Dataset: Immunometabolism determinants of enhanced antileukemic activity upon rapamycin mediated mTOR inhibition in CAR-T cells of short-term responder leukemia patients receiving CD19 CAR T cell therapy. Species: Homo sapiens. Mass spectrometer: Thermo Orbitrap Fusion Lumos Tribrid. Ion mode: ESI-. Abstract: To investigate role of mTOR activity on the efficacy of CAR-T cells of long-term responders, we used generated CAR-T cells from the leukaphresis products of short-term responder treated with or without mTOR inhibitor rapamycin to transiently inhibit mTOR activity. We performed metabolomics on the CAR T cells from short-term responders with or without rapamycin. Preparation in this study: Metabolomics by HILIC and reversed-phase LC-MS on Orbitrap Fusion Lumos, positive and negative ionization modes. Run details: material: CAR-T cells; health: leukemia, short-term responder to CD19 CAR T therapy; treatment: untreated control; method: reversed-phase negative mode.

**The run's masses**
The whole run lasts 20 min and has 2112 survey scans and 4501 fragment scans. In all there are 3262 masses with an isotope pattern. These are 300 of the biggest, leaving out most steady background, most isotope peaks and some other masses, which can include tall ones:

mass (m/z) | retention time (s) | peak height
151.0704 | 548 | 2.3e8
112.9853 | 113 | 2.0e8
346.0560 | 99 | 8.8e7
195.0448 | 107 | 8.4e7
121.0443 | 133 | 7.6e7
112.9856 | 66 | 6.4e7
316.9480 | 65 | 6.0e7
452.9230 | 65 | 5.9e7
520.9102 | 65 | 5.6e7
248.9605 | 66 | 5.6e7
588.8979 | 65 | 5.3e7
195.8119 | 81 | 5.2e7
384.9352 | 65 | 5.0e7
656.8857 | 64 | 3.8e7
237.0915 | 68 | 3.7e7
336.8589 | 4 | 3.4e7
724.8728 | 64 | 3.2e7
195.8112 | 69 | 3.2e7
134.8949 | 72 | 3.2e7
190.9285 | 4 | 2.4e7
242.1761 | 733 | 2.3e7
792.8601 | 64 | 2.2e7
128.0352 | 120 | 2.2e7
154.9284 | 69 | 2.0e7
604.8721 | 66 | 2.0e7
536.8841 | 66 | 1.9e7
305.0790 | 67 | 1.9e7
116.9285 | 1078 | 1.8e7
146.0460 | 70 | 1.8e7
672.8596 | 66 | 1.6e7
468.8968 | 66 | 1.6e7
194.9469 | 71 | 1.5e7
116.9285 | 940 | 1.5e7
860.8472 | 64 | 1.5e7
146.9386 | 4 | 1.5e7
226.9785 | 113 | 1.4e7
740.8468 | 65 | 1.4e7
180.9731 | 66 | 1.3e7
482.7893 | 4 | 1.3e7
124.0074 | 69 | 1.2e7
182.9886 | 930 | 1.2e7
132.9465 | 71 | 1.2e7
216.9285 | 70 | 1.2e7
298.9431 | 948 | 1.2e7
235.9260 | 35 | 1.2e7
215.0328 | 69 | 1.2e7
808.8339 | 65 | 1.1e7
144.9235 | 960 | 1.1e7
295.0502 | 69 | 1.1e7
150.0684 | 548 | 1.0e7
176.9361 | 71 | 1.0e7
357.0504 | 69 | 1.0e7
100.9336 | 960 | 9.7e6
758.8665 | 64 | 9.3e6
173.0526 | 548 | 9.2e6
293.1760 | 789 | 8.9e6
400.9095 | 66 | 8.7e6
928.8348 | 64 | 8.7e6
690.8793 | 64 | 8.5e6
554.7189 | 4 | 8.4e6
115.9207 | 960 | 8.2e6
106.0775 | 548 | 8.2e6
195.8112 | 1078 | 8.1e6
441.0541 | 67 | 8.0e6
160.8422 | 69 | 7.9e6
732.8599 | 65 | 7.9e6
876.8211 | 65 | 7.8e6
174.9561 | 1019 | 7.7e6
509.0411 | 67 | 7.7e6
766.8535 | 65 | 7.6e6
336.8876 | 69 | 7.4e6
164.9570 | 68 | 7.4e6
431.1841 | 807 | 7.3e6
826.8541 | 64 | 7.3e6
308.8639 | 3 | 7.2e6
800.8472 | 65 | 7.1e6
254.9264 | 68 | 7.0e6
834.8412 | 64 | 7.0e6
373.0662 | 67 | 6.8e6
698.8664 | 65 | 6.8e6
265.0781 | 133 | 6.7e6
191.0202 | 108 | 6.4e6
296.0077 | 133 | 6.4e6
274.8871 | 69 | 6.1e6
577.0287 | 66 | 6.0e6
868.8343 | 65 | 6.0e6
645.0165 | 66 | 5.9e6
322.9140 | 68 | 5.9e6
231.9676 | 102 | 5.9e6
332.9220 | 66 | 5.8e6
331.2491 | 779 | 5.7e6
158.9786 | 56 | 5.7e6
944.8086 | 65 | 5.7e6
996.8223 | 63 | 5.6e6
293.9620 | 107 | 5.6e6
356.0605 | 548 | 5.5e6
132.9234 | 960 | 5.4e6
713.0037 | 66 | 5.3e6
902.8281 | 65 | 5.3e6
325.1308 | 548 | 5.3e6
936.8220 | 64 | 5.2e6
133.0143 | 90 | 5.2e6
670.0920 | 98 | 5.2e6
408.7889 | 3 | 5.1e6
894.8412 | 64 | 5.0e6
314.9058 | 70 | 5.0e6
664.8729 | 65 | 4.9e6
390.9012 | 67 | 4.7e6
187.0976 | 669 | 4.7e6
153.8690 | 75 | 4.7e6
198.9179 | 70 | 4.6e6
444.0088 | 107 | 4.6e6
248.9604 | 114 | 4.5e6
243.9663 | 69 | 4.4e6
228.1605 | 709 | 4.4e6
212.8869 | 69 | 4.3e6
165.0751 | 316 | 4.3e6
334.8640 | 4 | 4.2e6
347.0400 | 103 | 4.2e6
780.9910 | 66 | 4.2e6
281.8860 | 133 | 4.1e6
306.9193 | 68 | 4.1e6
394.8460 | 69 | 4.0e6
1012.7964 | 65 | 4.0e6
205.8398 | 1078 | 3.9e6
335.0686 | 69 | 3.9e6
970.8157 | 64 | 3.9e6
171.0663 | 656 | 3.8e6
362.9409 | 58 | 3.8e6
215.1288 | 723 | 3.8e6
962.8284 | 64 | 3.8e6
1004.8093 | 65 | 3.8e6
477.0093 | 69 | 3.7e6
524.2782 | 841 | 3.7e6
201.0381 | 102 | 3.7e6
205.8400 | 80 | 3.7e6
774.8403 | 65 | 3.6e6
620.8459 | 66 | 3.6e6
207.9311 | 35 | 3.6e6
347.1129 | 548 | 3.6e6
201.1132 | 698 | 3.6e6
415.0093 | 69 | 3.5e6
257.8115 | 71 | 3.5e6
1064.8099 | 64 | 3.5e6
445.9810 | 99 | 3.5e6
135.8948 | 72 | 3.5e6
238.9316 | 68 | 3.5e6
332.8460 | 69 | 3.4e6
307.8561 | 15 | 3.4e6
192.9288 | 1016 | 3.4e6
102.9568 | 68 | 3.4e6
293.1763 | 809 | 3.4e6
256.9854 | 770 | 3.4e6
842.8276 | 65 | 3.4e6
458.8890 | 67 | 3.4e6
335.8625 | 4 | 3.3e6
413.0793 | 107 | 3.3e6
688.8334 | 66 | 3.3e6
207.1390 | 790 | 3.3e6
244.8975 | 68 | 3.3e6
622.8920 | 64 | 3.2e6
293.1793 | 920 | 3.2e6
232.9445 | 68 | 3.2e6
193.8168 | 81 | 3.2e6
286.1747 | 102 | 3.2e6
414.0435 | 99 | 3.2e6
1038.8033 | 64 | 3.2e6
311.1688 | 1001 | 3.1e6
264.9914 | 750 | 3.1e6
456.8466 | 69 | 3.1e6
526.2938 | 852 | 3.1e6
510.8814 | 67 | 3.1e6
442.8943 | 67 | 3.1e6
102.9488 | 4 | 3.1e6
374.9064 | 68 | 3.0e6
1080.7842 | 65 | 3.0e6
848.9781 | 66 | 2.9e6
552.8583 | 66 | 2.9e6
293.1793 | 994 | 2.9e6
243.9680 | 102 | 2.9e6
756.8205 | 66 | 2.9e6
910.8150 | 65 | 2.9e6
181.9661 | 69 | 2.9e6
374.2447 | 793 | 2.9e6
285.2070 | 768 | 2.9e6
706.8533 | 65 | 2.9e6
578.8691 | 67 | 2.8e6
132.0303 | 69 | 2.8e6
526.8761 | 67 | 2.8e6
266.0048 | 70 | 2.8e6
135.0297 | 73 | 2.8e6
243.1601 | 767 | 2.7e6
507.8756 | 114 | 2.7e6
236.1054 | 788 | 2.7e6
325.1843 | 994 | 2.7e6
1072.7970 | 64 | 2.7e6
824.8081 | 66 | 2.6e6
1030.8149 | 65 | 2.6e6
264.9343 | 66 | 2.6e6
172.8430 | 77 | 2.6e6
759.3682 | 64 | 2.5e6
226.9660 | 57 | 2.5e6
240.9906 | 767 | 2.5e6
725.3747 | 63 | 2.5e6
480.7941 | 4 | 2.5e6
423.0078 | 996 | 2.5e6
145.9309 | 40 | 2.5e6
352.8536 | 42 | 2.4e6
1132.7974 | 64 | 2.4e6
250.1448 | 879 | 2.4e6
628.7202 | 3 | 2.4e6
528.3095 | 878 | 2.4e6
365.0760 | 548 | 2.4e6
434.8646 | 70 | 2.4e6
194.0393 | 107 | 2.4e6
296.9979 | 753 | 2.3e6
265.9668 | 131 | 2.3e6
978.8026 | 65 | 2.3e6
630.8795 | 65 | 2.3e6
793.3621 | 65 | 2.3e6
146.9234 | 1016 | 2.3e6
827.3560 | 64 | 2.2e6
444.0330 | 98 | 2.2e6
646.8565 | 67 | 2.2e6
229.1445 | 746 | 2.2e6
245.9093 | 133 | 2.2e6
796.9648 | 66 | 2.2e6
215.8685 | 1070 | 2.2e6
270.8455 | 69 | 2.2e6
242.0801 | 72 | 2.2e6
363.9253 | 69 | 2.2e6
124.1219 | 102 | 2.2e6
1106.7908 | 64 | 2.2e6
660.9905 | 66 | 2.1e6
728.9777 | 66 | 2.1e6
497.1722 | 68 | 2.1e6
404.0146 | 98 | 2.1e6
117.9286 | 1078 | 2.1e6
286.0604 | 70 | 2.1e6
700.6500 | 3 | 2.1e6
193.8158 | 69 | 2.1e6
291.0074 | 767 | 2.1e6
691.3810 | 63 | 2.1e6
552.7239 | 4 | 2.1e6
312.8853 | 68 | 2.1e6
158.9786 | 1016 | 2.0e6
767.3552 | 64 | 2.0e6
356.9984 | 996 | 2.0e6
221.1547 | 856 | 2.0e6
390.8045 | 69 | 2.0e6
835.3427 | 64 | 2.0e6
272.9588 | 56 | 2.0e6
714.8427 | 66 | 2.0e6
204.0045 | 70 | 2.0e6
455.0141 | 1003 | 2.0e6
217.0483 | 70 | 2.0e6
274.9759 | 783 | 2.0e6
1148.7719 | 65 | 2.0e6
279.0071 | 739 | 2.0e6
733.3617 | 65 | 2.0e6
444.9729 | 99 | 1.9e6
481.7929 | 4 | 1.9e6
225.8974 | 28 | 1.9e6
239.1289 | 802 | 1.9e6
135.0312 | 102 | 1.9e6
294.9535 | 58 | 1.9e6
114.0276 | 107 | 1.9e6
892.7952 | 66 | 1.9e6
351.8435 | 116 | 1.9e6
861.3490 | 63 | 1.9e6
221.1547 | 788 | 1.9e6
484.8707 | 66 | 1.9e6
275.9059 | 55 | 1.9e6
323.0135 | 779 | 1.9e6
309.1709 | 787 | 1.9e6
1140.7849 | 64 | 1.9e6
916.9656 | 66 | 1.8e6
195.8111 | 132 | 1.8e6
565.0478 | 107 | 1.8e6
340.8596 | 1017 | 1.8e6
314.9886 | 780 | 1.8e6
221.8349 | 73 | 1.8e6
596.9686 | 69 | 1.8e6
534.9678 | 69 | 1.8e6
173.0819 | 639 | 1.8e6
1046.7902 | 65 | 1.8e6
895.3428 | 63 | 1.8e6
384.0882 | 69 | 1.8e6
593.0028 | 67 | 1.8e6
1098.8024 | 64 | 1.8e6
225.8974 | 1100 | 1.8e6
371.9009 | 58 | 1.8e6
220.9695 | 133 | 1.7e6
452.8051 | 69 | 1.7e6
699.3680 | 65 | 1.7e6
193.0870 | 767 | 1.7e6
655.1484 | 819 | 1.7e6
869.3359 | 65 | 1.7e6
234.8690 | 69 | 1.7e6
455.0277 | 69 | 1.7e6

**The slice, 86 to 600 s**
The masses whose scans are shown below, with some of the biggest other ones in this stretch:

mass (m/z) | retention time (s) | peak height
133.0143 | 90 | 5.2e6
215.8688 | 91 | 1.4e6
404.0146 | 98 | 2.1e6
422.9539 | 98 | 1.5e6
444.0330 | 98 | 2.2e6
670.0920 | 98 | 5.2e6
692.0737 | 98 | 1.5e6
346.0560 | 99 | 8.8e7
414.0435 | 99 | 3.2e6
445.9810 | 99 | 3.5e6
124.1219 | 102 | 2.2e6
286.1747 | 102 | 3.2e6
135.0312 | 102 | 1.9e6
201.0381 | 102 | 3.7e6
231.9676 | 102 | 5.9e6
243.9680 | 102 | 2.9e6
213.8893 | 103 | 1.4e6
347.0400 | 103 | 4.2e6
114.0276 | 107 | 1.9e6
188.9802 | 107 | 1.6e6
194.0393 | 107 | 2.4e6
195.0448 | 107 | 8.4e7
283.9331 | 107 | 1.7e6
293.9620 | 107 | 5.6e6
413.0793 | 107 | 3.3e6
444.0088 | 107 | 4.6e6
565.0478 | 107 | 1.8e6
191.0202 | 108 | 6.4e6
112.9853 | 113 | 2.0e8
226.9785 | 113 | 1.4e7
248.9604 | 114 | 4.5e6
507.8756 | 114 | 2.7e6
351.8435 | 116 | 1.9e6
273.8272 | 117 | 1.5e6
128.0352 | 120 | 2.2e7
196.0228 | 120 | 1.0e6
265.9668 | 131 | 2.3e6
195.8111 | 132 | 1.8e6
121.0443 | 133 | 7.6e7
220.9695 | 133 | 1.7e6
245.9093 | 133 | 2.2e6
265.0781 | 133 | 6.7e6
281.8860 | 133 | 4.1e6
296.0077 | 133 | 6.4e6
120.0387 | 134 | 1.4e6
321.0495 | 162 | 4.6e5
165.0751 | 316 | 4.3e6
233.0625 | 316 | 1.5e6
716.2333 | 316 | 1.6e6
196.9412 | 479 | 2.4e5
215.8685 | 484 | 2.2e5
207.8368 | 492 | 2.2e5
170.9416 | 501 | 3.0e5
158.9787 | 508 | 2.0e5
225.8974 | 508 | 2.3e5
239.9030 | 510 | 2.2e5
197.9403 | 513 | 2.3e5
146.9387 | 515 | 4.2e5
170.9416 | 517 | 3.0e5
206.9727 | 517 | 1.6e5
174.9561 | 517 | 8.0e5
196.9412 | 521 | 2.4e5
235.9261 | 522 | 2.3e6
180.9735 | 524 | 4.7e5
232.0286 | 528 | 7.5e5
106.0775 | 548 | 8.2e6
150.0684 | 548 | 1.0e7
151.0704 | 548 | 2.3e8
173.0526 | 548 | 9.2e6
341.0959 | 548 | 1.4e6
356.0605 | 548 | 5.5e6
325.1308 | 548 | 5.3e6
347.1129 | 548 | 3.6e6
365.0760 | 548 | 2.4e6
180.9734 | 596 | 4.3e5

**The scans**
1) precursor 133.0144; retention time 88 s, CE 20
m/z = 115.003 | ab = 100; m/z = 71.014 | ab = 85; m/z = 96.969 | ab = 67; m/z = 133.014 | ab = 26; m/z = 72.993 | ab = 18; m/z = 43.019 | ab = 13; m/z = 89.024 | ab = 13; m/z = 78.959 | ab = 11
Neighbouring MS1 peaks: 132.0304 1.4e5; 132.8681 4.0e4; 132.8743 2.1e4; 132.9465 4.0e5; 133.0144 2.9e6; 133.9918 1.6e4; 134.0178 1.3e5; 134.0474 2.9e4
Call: The ion is C4H5O5-.
Peak assignments:
  43.019 C2H3O- (C2H2O4 lost)
  71.014 C3H3O2- (CH2O3 lost)
  72.993 C2HO3- (C2H4O2 lost)
  89.024 C3H5O3- (CO2 lost)
  115.003 C4H3O4- (H2O lost)
  133.014 C4H5O5- (precursor)

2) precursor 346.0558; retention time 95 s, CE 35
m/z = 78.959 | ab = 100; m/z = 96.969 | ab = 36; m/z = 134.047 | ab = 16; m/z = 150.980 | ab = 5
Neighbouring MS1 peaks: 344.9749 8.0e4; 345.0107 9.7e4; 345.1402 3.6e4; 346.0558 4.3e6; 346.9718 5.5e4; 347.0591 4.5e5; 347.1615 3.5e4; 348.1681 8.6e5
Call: C10H14N5O7P, seen as [M-H]-. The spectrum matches adenosine 5'-monophosphate, Nc1ncnc2c1ncn2C1OC(COP(=O)(O)O)C(O)C1O (MSI level 2). Ambiguous: 2'-Deoxyguanosine 5'-monophosphate (Nc1nc(=O)c2ncn(C3CC(O)C(COP(=O)(O)O)O3)c2[nH]1) fits too.
Peak assignments:
  78.959 O3P-
  96.969 H2O4P-
  134.047 C5H4N5-
  150.980 C3H4O5P-

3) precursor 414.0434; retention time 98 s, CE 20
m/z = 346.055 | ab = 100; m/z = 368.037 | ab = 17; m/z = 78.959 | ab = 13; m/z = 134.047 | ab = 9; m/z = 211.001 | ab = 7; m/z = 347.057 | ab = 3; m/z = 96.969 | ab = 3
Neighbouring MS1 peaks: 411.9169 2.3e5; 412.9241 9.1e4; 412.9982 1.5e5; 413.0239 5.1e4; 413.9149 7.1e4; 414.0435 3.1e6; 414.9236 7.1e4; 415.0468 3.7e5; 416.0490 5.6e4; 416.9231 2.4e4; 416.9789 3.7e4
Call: Elutes with scan 2, and the two masses fit one molecule, C10H14N5O7P, as [M-H]- there and [M-H+HCOONa]- here. The ion is then C11H14N5NaO9P-.
Peak assignments:
  78.959 O3P-
  346.055 C10H13N5O7P- (CHNaO2 lost)
  368.037 C10H12N5NaO7P- (CH2O2 lost)

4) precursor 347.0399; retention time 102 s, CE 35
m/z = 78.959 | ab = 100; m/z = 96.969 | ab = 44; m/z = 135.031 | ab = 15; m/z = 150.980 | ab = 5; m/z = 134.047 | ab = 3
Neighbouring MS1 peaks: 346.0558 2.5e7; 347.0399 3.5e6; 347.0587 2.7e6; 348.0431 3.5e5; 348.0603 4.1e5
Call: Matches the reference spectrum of Inosine-5'-monophosphate. Formula C10H13N4O8P, ion [M-H]-, structure O=c1[nH]cnc2c1ncn2C1OC(COP(=O)(O)O)C(O)C1O. Isomers are not excluded.
Peak assignments:
  78.959 O3P- metaphosphate
  96.969 H2O4P- dihydrogen phosphate
  135.031 C5H3N4O-
  150.980 C3H4O5P-

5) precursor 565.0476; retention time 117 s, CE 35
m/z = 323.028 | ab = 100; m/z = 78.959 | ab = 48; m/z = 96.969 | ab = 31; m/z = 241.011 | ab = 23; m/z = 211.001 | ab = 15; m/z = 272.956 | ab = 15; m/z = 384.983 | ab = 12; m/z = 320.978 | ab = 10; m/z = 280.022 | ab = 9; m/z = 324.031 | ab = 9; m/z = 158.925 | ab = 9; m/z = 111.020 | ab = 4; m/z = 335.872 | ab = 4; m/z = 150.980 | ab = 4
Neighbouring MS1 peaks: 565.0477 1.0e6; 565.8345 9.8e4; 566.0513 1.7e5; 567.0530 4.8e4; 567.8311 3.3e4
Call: [M-H]-, C15H24N2O17P2, OC1C(O)C(COP(=O)(O)OP(=O)(O)OC2OC(CO)C(O)C(O)C2O)OC1n1ccc(O)nc1=O, Uridine diphosphate glucose [level 2] Regioisomers cannot be ruled out by MS2.
Peak assignments:
  78.959 O3P-
  96.969 H2O4P-
  111.020 C4H3N2O2-
  150.980 C3H4O5P-
  211.001 C5H8O7P-
  241.011 C6H10O8P-
  280.022 C8H11NO8P-
  320.978 C6H11O11P2-
  323.028 C9H12N2O9P-
  384.983 C9H11N2O11P2-

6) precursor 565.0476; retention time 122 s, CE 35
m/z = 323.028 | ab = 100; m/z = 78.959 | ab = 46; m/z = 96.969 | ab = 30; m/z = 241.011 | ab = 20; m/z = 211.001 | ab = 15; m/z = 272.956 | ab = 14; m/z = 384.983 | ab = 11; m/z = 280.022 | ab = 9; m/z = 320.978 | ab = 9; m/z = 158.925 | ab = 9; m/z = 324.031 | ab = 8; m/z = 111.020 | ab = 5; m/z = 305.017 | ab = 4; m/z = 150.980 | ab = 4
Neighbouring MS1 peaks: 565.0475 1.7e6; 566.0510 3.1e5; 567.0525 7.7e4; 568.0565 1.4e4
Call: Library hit: Uridine diphosphate glucose; C15H24N2O17P2; [M-H]-; O=c1nc(O)ccn1C1OC(COP(=O)(O)OP(=O)(O)OC2OC(CO)C(O)C(O)C2O)C(O)C1O. A positional isomer or stereoisomer could give the same spectrum.
Peak assignments:
  78.959 O3P-
  96.969 H2O4P-
  111.020 C4H3N2O2-
  150.980 C3H4O5P-
  211.001 C5H8O7P-
  241.011 C6H10O8P-
  272.956 C5H7O9P2-
  280.022 C8H11NO8P-
  305.017 C9H10N2O8P-
  320.978 C6H11O11P2-
  323.028 C9H12N2O9P-
  384.983 C9H11N2O11P2-

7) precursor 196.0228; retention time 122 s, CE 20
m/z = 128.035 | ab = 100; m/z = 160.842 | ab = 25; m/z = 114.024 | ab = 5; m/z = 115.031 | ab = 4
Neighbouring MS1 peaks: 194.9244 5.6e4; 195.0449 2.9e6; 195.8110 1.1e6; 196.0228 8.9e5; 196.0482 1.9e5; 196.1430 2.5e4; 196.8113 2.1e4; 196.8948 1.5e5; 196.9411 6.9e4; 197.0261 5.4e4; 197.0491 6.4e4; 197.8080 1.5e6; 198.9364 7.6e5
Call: The ion is C6H7NNaO5-. Another ion of the same compound would help confirm this.
Peak assignments:
  128.035 C5H6NO3- (CHNaO2 lost)

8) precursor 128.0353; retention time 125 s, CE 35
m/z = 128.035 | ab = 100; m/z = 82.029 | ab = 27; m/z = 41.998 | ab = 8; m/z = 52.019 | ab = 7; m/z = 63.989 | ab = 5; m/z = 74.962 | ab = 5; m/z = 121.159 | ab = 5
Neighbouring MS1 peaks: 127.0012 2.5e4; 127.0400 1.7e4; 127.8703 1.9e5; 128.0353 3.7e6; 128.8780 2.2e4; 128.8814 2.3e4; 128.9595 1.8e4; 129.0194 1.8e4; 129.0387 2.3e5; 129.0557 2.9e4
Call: The ion is C5H6NO3-.
Peak assignments:
  41.998 CNO- (C4H6O2 lost)
  52.019 C3H2N- (C2H4O3 lost)
  82.029 C4H4NO- (CH2O2 lost)
  128.035 C5H6NO3- (precursor)

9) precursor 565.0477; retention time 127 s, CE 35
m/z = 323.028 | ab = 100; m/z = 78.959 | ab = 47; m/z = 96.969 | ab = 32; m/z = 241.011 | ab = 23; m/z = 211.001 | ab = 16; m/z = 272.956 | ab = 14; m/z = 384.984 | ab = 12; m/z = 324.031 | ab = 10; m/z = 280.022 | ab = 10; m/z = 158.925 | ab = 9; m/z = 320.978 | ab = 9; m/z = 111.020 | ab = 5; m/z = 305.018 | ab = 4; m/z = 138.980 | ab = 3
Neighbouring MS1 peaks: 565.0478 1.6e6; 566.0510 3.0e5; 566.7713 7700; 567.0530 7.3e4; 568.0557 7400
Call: Level 2: Uridine diphosphate glucose | C15H24N2O17P2 | [M-H]- | O=c1nc(O)ccn1C1OC(COP(=O)(O)OP(=O)(O)OC2OC(CO)C(O)C(O)C2O)C(O)C1O A positional isomer or stereoisomer could give the same spectrum. (Nucleosides, nucleotides, and analogues / Pyrimidine nucleotides).
Peak assignments:
  78.959 O3P-
  96.969 H2O4P-
  111.020 C4H3N2O2-
  138.980 C2H4O5P-
  211.001 C5H8O7P-
  241.011 C6H10O8P-
  272.956 C5H7O9P2-
  280.022 C8H11NO8P-
  320.978 C6H11O11P2-
  323.028 C9H12N2O9P-
  384.984 C9H11N2O11P2-

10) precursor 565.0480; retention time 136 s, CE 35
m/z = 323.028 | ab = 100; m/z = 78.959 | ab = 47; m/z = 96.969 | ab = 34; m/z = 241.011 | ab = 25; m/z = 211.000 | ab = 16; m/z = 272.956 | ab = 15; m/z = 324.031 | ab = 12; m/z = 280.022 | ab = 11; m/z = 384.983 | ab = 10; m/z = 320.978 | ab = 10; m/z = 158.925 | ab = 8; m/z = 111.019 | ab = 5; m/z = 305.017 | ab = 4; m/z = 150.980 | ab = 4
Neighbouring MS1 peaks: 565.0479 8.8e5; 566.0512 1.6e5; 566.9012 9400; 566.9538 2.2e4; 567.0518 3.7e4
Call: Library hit: Uridine diphosphate glucose; C15H24N2O17P2; [M-H]-; O=c1nc(O)ccn1C1OC(COP(=O)(O)OP(=O)(O)OC2OC(CO)C(O)C(O)C2O)C(O)C1O. Stereochemistry is not determined.
Peak assignments:
  78.959 O3P-
  96.969 H2O4P-
  111.019 C4H3N2O2-
  150.980 C3H4O5P-
  211.000 C5H8O7P-
  241.011 C6H10O8P-
  272.956 C5H7O9P2-
  280.022 C8H11NO8P-
  305.017 C9H10N2O8P-
  320.978 C6H11O11P2-
  323.028 C9H12N2O9P-
  384.983 C9H11N2O11P2-

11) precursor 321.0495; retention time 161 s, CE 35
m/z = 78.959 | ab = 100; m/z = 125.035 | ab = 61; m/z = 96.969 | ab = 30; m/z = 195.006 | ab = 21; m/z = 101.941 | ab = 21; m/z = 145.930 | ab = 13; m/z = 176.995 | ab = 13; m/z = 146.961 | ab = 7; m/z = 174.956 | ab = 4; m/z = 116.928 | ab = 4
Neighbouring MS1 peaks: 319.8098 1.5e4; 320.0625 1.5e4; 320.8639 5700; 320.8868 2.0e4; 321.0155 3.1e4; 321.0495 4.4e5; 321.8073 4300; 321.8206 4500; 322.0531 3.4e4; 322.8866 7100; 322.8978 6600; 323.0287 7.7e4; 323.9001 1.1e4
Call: Putatively Thymidine 5'-monophosphate (C10H15N2O8P, [M-H]-): Cc1cn(C2CC(O)C(COP(=O)(O)O)O2)c(=O)[nH]c1=O.
Peak assignments:
  78.959 O3P- metaphosphate
  96.969 H2O4P- dihydrogen phosphate
  125.035 C5H5N2O2-
  176.995 C5H6O5P-
  195.006 C5H8O6P-

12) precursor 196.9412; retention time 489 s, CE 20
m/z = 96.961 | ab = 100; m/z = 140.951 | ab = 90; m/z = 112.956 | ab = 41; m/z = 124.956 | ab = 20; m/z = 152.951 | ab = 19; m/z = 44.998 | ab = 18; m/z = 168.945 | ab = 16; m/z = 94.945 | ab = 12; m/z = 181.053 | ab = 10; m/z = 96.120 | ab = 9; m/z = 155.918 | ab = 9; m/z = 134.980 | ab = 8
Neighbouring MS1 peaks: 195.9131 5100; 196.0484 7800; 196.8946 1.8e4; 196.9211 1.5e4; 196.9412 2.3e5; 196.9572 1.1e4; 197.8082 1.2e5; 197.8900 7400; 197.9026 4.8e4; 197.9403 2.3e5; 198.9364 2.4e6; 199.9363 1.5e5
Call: Likely inorganic or metal-containing ion.

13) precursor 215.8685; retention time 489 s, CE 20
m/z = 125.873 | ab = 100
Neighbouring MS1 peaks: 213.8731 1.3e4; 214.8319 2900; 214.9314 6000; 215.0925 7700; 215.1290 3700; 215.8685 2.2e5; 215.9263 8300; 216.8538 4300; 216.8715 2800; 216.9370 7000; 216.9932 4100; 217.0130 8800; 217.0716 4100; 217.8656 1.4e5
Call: Likely inorganic or metal-containing ion.

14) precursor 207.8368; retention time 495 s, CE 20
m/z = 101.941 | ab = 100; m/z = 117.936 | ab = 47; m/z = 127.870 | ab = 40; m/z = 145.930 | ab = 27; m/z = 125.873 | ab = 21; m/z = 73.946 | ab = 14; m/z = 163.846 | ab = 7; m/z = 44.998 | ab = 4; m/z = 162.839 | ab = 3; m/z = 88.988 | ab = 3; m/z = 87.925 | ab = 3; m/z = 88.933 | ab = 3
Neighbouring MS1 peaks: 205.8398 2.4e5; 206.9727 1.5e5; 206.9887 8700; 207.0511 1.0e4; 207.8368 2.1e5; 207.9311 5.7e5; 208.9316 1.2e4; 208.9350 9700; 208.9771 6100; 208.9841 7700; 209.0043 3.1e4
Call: Likely inorganic or metal-containing ion. The spectrum may be mixed.

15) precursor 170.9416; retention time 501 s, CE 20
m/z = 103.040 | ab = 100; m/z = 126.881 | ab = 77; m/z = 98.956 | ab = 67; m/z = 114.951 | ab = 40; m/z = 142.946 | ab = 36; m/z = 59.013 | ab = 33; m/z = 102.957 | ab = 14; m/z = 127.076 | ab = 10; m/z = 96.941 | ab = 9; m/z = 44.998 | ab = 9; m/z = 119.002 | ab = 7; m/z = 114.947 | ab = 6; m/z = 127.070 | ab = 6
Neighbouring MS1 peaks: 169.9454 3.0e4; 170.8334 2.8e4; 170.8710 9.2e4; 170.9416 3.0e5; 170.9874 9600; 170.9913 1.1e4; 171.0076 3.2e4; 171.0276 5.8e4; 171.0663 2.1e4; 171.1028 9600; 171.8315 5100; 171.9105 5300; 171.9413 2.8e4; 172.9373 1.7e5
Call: Likely inorganic or metal-containing ion.

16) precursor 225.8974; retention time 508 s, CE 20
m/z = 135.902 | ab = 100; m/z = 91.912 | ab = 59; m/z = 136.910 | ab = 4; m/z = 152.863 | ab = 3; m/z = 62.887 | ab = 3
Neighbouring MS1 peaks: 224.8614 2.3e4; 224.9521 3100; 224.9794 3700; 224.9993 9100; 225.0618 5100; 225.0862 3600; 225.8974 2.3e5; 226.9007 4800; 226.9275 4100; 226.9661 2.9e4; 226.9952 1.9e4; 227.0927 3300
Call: Likely inorganic or metal-containing ion.

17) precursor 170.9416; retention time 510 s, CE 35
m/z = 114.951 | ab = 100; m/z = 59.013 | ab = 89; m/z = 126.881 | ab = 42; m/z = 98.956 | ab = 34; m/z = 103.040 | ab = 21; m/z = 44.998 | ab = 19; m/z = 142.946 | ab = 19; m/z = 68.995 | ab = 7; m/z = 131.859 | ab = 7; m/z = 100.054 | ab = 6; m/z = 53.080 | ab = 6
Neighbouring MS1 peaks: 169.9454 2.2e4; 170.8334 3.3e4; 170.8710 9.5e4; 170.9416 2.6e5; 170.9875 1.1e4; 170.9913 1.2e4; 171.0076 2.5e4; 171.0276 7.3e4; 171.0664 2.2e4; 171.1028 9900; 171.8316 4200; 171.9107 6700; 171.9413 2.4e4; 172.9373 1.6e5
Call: Likely inorganic or metal-containing ion. The spectrum may be mixed.

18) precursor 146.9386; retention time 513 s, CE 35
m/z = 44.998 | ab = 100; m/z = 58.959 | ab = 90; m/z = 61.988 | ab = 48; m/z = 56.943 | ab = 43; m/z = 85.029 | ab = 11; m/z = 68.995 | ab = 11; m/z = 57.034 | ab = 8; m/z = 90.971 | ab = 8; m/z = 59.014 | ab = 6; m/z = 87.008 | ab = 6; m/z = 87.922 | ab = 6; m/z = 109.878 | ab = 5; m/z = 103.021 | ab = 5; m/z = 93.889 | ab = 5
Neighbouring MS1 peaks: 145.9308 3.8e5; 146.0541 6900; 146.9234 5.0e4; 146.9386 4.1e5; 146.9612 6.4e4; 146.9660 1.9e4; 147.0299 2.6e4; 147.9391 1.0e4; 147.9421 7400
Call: Likely inorganic or metal-containing ion. This scan alone may not settle the call.

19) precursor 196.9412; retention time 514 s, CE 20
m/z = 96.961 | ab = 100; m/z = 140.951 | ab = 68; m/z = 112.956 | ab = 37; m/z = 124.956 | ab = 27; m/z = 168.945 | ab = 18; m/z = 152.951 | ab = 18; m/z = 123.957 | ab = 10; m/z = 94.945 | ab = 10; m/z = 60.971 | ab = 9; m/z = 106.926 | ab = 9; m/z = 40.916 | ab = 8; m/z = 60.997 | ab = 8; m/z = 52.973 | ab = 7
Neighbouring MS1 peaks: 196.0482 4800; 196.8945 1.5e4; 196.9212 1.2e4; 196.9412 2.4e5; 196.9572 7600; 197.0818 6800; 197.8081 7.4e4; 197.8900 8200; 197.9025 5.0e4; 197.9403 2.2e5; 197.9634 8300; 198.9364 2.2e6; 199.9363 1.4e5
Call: Likely inorganic or metal-containing ion.

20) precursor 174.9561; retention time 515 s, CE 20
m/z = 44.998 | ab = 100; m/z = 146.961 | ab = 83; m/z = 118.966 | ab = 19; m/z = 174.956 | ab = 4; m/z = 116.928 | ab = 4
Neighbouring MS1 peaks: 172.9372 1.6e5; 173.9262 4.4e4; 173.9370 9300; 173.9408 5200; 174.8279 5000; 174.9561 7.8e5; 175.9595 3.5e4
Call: Likely inorganic or metal-containing ion.

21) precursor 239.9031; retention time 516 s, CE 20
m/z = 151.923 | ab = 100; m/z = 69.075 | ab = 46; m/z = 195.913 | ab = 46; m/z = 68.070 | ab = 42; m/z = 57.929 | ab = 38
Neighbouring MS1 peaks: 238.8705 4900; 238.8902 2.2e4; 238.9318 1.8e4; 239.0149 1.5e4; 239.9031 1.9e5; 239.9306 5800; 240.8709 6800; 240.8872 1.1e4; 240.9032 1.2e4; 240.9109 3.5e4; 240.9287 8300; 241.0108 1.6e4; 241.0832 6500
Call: Likely inorganic or metal-containing ion.

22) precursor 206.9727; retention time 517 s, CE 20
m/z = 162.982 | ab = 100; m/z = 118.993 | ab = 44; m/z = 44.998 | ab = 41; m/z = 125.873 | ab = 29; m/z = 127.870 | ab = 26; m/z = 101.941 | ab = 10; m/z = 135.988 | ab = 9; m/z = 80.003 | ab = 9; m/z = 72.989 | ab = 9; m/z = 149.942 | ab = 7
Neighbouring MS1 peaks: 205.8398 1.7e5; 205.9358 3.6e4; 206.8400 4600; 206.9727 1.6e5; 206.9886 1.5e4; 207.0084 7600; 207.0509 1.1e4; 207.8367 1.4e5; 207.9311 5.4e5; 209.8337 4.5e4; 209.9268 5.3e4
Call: Likely inorganic or metal-containing ion.

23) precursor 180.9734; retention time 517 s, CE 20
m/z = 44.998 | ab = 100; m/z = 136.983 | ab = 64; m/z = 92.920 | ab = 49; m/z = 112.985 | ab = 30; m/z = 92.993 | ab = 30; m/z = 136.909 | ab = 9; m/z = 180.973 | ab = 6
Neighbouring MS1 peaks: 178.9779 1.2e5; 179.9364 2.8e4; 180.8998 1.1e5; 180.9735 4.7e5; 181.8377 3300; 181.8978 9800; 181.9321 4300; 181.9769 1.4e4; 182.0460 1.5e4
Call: Likely inorganic or metal-containing ion.

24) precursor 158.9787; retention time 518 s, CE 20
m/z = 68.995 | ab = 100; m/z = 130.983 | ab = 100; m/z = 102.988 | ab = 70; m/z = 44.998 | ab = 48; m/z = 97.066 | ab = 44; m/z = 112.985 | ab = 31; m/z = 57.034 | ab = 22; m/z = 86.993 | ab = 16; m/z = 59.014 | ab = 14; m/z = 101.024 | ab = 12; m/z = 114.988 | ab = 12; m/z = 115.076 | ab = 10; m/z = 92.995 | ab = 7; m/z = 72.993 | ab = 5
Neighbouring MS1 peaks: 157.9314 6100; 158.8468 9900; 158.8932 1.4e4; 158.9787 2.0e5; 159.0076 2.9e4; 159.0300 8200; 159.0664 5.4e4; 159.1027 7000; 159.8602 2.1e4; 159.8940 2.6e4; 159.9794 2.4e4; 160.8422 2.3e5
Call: Reads as magnesium adduct ion (MgC4H2NO3Na-).

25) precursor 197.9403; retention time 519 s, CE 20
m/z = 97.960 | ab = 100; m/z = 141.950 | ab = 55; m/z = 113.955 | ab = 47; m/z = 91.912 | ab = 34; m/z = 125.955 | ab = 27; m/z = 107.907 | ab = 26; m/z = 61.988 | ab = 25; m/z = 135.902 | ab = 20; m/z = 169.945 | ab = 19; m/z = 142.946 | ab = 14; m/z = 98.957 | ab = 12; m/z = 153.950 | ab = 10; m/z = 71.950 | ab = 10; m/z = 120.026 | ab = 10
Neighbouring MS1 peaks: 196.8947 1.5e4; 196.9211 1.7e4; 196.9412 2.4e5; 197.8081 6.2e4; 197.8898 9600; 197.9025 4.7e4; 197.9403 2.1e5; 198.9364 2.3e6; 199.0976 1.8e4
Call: Likely inorganic or metal-containing ion.

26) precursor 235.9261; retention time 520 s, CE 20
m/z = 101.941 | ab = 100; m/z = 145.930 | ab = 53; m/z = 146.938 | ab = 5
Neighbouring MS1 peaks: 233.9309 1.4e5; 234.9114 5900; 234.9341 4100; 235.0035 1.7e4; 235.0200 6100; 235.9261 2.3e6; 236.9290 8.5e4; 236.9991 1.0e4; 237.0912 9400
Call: Likely inorganic or metal-containing ion.

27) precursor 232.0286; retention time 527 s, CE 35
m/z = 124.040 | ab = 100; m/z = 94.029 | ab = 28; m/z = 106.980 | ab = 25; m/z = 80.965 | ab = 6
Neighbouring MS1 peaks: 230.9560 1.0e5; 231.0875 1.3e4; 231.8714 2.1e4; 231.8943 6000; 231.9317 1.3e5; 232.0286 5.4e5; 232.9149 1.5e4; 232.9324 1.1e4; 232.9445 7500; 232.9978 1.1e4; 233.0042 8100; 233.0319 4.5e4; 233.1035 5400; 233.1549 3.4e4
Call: The ion is C8H10NO5S-.
Peak assignments:
  80.965 HO3S-
  94.029 C5H4NO-
  106.980 C2H3O3S-
  124.040 C6H6NO2-

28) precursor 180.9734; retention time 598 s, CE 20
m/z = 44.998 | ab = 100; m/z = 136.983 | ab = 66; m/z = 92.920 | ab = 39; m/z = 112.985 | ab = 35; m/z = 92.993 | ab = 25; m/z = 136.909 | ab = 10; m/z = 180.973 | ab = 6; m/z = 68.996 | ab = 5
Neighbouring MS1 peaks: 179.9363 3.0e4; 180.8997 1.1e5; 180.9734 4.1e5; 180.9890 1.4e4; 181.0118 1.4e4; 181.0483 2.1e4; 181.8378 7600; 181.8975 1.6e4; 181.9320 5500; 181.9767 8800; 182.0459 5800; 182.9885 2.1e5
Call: Likely inorganic or metal-containing ion.

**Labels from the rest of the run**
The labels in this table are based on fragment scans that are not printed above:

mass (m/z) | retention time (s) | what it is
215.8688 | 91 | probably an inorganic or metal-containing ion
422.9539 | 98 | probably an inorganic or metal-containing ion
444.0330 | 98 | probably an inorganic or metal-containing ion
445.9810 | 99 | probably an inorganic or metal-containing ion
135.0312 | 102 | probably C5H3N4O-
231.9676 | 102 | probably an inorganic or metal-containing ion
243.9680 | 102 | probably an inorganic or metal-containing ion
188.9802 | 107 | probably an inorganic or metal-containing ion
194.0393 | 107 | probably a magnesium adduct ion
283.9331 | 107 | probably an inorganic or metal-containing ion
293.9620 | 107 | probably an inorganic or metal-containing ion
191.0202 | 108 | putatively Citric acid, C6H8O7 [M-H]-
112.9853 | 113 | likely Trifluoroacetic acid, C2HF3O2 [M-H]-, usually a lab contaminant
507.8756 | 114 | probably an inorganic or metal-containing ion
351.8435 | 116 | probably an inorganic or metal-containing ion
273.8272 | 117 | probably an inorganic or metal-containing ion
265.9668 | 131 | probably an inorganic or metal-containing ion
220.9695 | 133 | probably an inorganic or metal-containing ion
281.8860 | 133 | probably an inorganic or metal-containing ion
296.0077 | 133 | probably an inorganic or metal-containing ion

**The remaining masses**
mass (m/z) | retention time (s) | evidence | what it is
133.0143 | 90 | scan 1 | C4H5O5-
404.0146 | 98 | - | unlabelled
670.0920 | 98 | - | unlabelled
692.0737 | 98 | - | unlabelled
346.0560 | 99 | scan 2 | putatively adenosine 5'-monophosphate or an isomer, C10H14N5O7P [M-H]-
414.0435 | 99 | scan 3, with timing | probably [M-H+HCOONa]- of the molecule that gives 346.0560 (putatively adenosine 5'-monophosphate or an isomer)
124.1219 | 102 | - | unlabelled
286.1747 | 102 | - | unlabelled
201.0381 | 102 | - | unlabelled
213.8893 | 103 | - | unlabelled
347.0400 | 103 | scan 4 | putatively Inosine-5'-monophosphate, C10H13N4O8P [M-H]-
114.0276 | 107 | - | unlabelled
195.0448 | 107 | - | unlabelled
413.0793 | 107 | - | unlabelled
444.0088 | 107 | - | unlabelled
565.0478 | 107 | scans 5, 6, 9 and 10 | putatively Uridine diphosphate glucose or an isomer, C15H24N2O17P2 [M-H]-
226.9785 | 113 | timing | probably [2M-H]- of the molecule that gives 112.9853 (likely Trifluoroacetic acid), usually a lab contaminant
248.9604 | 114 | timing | probably [2M+Na-2H]- of the molecule that gives 112.9853 (likely Trifluoroacetic acid), usually a lab contaminant
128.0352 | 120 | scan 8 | C5H6NO3-
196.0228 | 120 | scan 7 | probably C6H7NNaO5-
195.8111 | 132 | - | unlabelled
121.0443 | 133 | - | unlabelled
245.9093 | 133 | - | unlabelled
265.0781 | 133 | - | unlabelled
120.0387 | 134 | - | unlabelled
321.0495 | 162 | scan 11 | putatively Thymidine 5'-monophosphate, C10H15N2O8P [M-H]-
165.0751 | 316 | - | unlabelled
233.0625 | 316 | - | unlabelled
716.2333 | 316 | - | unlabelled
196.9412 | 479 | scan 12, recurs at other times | probably an inorganic or metal-containing ion (perhaps background, or a peak's tail)
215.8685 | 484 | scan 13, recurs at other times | probably an inorganic or metal-containing ion (perhaps background, or a peak's tail)
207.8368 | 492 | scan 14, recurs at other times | probably an inorganic or metal-containing ion (perhaps background, or a peak's tail)
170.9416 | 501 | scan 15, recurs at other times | probably an inorganic or metal-containing ion (perhaps background, or a peak's tail)
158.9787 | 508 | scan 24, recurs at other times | probably a magnesium adduct ion (perhaps background, or a peak's tail)
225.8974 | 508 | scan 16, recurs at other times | probably an inorganic or metal-containing ion (perhaps background, or a peak's tail)
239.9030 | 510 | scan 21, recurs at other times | probably an inorganic or metal-containing ion (perhaps background, or a peak's tail)
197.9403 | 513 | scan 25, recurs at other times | probably an inorganic or metal-containing ion (perhaps background, or a peak's tail)
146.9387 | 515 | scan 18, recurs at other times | probably an inorganic or metal-containing ion (perhaps background, or a peak's tail)
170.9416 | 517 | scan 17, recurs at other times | probably an inorganic or metal-containing ion (perhaps background, or a peak's tail)
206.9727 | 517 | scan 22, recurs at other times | probably an inorganic or metal-containing ion (perhaps background, or a peak's tail)
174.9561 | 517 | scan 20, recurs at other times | probably an inorganic or metal-containing ion (perhaps background, or a peak's tail)
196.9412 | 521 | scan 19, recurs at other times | probably an inorganic or metal-containing ion (perhaps background, or a peak's tail)
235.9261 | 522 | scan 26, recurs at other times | probably an inorganic or metal-containing ion (perhaps background, or a peak's tail)
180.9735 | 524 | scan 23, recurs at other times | probably an inorganic or metal-containing ion (perhaps background, or a peak's tail)
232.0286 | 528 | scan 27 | C8H10NO5S-
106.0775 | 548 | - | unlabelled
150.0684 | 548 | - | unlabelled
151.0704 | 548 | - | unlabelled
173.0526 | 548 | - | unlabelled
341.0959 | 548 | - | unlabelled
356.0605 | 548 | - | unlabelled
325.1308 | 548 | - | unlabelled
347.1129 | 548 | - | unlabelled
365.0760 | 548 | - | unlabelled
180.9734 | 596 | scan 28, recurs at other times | probably an inorganic or metal-containing ion (perhaps background, or a peak's tail)

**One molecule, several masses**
- At 99 s, 2 masses probably come from one molecule, putatively adenosine 5'-monophosphate or an isomer (C10H14N5O7P): 346.0560 [M-H]- and 414.0435 [M-H+HCOONa]-.
- At 113 s, 3 masses probably come from one molecule, likely Trifluoroacetic acid (C2HF3O2), usually a lab contaminant: 112.9853 [M-H]-, 226.9785 [2M-H]- and 248.9604 [2M+Na-2H]-.